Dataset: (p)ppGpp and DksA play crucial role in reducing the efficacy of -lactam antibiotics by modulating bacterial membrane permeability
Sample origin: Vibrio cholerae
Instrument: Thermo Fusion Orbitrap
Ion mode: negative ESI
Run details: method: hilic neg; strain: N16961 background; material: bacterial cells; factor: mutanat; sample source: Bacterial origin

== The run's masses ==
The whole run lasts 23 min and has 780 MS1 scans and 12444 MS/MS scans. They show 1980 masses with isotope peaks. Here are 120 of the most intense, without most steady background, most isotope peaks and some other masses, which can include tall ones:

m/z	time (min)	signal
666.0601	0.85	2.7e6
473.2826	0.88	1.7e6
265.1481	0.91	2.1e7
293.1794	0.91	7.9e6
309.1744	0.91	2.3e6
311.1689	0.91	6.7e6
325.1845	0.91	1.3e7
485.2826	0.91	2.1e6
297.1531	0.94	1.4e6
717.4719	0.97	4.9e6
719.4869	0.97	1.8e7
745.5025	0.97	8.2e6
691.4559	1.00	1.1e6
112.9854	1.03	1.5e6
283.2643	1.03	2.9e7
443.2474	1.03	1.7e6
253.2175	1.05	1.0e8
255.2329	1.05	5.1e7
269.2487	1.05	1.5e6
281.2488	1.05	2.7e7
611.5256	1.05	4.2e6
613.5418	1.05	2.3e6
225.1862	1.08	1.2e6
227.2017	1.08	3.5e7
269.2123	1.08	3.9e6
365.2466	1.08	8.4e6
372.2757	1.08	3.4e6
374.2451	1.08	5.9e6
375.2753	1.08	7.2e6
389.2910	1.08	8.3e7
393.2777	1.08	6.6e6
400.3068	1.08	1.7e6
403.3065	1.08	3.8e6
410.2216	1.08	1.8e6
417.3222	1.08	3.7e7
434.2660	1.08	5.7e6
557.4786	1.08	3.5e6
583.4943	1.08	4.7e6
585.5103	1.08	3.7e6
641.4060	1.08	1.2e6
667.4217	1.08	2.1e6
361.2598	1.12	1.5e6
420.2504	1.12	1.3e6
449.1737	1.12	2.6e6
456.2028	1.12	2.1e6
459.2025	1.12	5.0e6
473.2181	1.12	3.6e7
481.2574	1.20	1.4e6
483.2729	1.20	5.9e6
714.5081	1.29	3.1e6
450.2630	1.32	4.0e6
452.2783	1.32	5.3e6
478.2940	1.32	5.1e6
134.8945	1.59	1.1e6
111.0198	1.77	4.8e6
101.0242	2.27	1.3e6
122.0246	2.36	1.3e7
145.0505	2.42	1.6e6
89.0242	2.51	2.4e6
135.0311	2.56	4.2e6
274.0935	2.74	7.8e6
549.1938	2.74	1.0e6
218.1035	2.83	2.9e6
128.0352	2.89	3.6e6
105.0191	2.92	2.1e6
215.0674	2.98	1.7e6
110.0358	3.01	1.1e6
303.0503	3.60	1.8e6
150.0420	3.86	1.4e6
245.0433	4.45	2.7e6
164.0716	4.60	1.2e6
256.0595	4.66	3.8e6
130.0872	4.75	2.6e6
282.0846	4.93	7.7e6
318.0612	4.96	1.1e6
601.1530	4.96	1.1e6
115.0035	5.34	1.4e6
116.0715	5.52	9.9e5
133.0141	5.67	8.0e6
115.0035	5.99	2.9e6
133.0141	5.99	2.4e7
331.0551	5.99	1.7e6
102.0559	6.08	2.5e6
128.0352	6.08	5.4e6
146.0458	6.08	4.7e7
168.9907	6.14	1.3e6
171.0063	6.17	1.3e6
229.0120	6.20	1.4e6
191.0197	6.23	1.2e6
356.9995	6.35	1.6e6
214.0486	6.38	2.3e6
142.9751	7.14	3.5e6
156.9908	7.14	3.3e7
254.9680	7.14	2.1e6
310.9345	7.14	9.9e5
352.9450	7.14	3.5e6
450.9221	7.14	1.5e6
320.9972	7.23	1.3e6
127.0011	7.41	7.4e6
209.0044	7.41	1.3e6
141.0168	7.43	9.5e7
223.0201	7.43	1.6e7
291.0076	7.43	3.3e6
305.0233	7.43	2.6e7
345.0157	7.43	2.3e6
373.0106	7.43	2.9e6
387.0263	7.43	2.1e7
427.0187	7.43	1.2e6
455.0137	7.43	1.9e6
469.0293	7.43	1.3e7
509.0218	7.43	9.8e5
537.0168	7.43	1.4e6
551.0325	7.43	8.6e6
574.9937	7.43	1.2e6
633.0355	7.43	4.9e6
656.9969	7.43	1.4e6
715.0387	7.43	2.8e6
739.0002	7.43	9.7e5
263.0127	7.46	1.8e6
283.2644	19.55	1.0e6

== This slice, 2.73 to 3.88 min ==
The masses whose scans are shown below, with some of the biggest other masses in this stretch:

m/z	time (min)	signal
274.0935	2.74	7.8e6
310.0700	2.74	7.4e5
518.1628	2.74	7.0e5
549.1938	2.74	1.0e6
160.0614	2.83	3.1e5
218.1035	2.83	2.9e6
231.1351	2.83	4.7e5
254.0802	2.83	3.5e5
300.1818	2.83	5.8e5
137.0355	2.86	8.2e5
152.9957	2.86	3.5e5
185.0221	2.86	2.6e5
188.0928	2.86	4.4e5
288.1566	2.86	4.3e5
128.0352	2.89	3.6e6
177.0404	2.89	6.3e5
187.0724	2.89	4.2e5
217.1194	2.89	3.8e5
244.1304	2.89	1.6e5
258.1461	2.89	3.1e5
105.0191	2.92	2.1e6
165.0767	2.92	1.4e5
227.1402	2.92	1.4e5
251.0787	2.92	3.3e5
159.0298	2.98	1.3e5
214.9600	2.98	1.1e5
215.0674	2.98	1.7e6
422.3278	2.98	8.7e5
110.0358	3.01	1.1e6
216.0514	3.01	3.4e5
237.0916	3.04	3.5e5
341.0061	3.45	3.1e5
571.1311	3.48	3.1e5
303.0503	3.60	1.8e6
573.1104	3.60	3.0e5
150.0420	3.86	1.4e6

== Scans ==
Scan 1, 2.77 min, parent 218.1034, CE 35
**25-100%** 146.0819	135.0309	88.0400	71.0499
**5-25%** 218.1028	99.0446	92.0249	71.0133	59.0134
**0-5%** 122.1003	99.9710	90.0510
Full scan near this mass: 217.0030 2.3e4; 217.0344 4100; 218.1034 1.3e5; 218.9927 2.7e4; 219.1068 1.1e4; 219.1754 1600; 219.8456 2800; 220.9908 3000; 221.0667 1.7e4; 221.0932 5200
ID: Assigned ions: 146.0819 C6H12NO3-, 88.0400 C3H6NO2-, 71.0499 C4H7O-, 71.0133 C3H3O2-. Ion formula C9H16NO5-; adduct and structure open. Estimated probability 0.99.

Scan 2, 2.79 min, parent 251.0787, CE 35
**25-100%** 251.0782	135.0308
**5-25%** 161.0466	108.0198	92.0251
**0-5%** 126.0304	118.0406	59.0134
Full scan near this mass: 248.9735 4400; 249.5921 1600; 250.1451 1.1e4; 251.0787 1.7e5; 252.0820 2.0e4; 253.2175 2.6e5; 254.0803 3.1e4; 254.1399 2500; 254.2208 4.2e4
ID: Assigned ions: 161.0466 C7H5N4O-, 135.0308 C5H3N4O-, 92.0251 C4H2N3-. Neutral formula C10H12N4O4 ([M-H]-); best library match Deoxyinosine, SMILES O=c1[nH]cnc2c1ncn2C1CC(O)C(CO)O1.

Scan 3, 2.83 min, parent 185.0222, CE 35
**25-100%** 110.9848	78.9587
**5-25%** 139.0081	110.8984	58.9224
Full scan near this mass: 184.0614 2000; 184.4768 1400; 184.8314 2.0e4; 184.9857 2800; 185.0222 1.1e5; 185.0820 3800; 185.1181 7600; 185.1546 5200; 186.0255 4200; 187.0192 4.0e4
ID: Assigned ions: 110.9848 CH4O4P-, 78.9587 O3P-. Ion formula C4H10O6P-; adduct and structure open. Estimated probability 0.98.

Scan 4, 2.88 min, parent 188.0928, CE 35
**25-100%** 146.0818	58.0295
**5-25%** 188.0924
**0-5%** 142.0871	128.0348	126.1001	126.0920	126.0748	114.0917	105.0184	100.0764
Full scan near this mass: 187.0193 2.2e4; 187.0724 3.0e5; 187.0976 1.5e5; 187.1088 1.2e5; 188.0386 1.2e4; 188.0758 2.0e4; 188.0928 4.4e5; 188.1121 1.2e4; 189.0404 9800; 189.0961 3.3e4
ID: C8H14NO4-; most likely C8H15NO4 as [M-H]-. No structure assigned. Estimated probability 0.98.

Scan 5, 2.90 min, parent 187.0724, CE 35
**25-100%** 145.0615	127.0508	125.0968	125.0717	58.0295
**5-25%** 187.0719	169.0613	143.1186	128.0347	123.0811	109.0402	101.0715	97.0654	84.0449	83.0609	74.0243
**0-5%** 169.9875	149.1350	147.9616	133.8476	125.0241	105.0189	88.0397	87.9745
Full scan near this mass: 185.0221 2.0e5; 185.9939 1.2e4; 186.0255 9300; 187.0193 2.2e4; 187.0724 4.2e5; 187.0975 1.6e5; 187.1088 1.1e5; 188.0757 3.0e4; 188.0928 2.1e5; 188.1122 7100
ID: Ion formula C7H11N2O4-; adduct and structure open. Estimated probability 1.00.

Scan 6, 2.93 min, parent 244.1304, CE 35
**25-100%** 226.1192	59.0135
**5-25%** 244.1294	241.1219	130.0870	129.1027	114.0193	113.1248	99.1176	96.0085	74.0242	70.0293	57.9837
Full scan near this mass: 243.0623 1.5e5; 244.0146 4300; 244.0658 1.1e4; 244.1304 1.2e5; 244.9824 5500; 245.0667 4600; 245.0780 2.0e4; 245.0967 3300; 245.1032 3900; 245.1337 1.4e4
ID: Ion formula C10H18N3O4-; adduct and structure open. Estimated probability 0.99.

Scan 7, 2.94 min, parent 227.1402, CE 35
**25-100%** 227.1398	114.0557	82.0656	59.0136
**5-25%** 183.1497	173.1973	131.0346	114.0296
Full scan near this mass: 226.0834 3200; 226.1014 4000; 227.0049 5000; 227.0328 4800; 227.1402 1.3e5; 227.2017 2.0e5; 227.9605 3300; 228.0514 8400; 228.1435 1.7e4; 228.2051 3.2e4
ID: C11H19N2O3-; most likely C11H20N2O3 as [M-H]-. No structure assigned. Estimated probability 0.93.
Structure candidates for C11H20N2O3 [M-H]-, most likely first:
H-Ile-Pro-OH, CCC(C)C(N)C(=O)N1CCCC1C(=O)O 0.06
Leucylproline, CC(C)CC(N)C(=O)N1CCCC1C(=O)O 0.06
none of these 0.88

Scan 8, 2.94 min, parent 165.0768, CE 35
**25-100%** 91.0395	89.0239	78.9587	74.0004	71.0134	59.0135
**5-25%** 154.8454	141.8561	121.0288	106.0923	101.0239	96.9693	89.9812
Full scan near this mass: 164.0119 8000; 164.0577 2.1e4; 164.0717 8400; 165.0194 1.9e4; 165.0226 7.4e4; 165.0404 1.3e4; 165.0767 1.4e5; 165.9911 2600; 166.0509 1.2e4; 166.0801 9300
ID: Ion formula C6H13O5-; adduct and structure open. Estimated probability 0.98.

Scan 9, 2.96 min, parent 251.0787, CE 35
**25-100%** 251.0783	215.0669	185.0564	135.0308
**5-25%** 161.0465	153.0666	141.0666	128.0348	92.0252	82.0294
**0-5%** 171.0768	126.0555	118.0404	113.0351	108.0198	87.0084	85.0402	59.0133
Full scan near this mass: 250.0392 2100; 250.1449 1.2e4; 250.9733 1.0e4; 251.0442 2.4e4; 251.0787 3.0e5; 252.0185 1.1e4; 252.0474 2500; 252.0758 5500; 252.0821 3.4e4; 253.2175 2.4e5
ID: Peaks explained: 185.0564 C7H9N2O4-, 141.0666 C6H9N2O2-, 135.0308 C5H3N4O-. C10H11N4O4-; most likely C10H12N4O4 as [M-H]-. No structure assigned. Estimated probability 1.00.
Structure candidates for C10H12N4O4 [M-H]-, most likely first:
Deoxyinosine, O=c1[nH]cnc2c1ncn2C1CC(O)C(CO)O1 0.26
none of these 0.74

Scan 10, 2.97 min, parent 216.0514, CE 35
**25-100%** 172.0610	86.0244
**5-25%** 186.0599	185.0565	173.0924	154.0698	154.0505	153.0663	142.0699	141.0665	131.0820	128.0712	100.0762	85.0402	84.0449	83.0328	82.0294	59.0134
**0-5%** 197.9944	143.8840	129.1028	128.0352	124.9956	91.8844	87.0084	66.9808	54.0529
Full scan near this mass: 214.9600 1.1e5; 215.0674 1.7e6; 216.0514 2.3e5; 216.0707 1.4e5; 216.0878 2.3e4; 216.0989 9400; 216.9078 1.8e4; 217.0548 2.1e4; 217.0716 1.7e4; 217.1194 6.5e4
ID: Fragment formulas: 172.0610 C7H10NO4-, 128.0712 C6H10NO2-, 100.0762 C5H10NO-, 86.0244 C3H4NO2-, 84.0449 C4H6NO-, 82.0294 C4H4NO-. C8H10NO6-; most likely C8H11NO6 as [M-H]-. No structure assigned. Estimated probability 0.99.
Structure candidates for C8H11NO6 [M-H]-, most likely first:
2-(2-oxopropanoylamino)pentanedioic acid, CC(=O)C(=O)NC(CCC(=O)O)C(=O)O 0.14
O=C(O)CCCNC(=O)C(=O)CC(=O)O (in silico) 0.04
none of these 0.82

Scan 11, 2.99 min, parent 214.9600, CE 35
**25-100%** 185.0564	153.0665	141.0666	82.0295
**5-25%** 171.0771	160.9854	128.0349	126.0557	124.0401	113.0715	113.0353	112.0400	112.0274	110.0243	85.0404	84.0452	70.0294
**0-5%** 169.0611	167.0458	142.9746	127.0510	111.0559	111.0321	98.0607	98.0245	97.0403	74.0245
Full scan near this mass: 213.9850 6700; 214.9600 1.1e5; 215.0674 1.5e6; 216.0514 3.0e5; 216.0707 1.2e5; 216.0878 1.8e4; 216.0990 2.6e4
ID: No confident formula. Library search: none. The spectrum may be mixed.

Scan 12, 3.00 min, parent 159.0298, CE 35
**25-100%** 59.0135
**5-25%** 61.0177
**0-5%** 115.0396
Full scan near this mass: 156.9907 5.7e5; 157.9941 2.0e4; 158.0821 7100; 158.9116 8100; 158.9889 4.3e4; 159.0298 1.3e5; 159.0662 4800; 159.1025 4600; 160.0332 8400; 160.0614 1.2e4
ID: Ion formula C6H7O5-; adduct and structure open. Estimated probability 1.00.

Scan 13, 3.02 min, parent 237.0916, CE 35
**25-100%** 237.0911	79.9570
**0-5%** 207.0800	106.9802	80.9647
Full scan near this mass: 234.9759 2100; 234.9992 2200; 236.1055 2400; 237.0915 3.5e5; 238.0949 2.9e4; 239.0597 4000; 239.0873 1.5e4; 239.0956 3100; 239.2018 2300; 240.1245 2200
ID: Neutral losses: CH2O (formaldehyde) to 207.0800. [M-H]-, C8H18N2O4S, C1CN(CCO)CCN1CCS(=O)(=O)O, 4-(2-Hydroxyethyl)-1-piperazineethanesulfonic acid [level 2] No standard was run, so an isomer is possible.

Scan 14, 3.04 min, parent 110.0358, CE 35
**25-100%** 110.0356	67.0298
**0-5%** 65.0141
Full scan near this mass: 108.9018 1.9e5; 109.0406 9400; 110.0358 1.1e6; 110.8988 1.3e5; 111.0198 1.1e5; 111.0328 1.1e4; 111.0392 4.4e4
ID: C4H4N3O-; most likely C4H5N3O as [M-H]-. No structure assigned. Estimated probability 0.96.
Structure candidates for C4H5N3O [M-H]-, most likely first:
Cytosine, N=c1ccnc(O)[nH]1 0.15
Isocytosine, Nc1nc(=O)cc[nH]1 0.08
none of these 0.77

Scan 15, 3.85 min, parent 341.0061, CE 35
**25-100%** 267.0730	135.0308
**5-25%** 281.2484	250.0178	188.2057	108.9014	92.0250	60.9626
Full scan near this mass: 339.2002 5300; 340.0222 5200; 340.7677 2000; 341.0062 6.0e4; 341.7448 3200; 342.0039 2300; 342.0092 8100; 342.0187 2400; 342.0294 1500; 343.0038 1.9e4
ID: No confident formula. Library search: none.

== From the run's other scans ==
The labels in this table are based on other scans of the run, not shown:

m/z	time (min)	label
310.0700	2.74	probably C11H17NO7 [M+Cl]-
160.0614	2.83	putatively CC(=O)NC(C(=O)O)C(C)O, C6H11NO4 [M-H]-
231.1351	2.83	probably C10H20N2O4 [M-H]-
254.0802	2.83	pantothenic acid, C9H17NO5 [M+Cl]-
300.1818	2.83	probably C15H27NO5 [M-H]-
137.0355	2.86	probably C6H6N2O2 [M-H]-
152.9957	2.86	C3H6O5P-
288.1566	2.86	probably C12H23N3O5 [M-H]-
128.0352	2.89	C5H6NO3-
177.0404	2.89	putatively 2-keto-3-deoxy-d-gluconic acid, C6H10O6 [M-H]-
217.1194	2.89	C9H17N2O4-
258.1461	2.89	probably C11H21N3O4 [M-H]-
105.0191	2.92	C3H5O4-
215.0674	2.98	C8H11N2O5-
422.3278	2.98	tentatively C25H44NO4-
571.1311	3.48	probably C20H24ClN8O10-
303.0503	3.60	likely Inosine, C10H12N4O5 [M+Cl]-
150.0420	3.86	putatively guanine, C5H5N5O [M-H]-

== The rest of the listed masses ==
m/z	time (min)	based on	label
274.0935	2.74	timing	probably [M-H]- of the molecule that gives 310.0700 (C11H17NO7)
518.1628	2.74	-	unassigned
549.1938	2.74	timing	probably [2M-H]- of the molecule that gives 310.0700 (C11H17NO7)
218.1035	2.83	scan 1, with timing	probably [M-H]- of the molecule that gives 254.0802 (pantothenic acid)
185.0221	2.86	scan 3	C4H10O6P-
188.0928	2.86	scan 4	probably C8H15NO4 [M-H]-
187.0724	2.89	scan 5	C7H11N2O4-
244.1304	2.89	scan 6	C10H18N3O4-
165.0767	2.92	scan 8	C6H13O5-
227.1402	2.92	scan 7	probably C11H20N2O3 [M-H]-
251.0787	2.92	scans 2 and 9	putatively Deoxyinosine, C10H12N4O4 [M-H]-
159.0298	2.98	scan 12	C6H7O5-
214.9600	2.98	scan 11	unassigned
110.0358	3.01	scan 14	probably C4H5N3O [M-H]-
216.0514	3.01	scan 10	probably C8H11NO6 [M-H]-
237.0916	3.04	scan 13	putatively 4-(2-Hydroxyethyl)-1-piperazineethanesulfonic acid, C8H18N2O4S [M-H]-, usually a lab contaminant
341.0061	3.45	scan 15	unassigned
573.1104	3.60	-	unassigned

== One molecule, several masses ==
- At 2.74 min, 3 masses probably come from one molecule, C11H17NO7: 310.0700 [M+Cl]-, 274.0935 [M-H]- and 549.1938 [2M-H]-.
- At 2.83 min, 2 masses probably come from one molecule, pantothenic acid (C9H17NO5): 254.0802 [M+Cl]- and 218.1035 [M-H]-.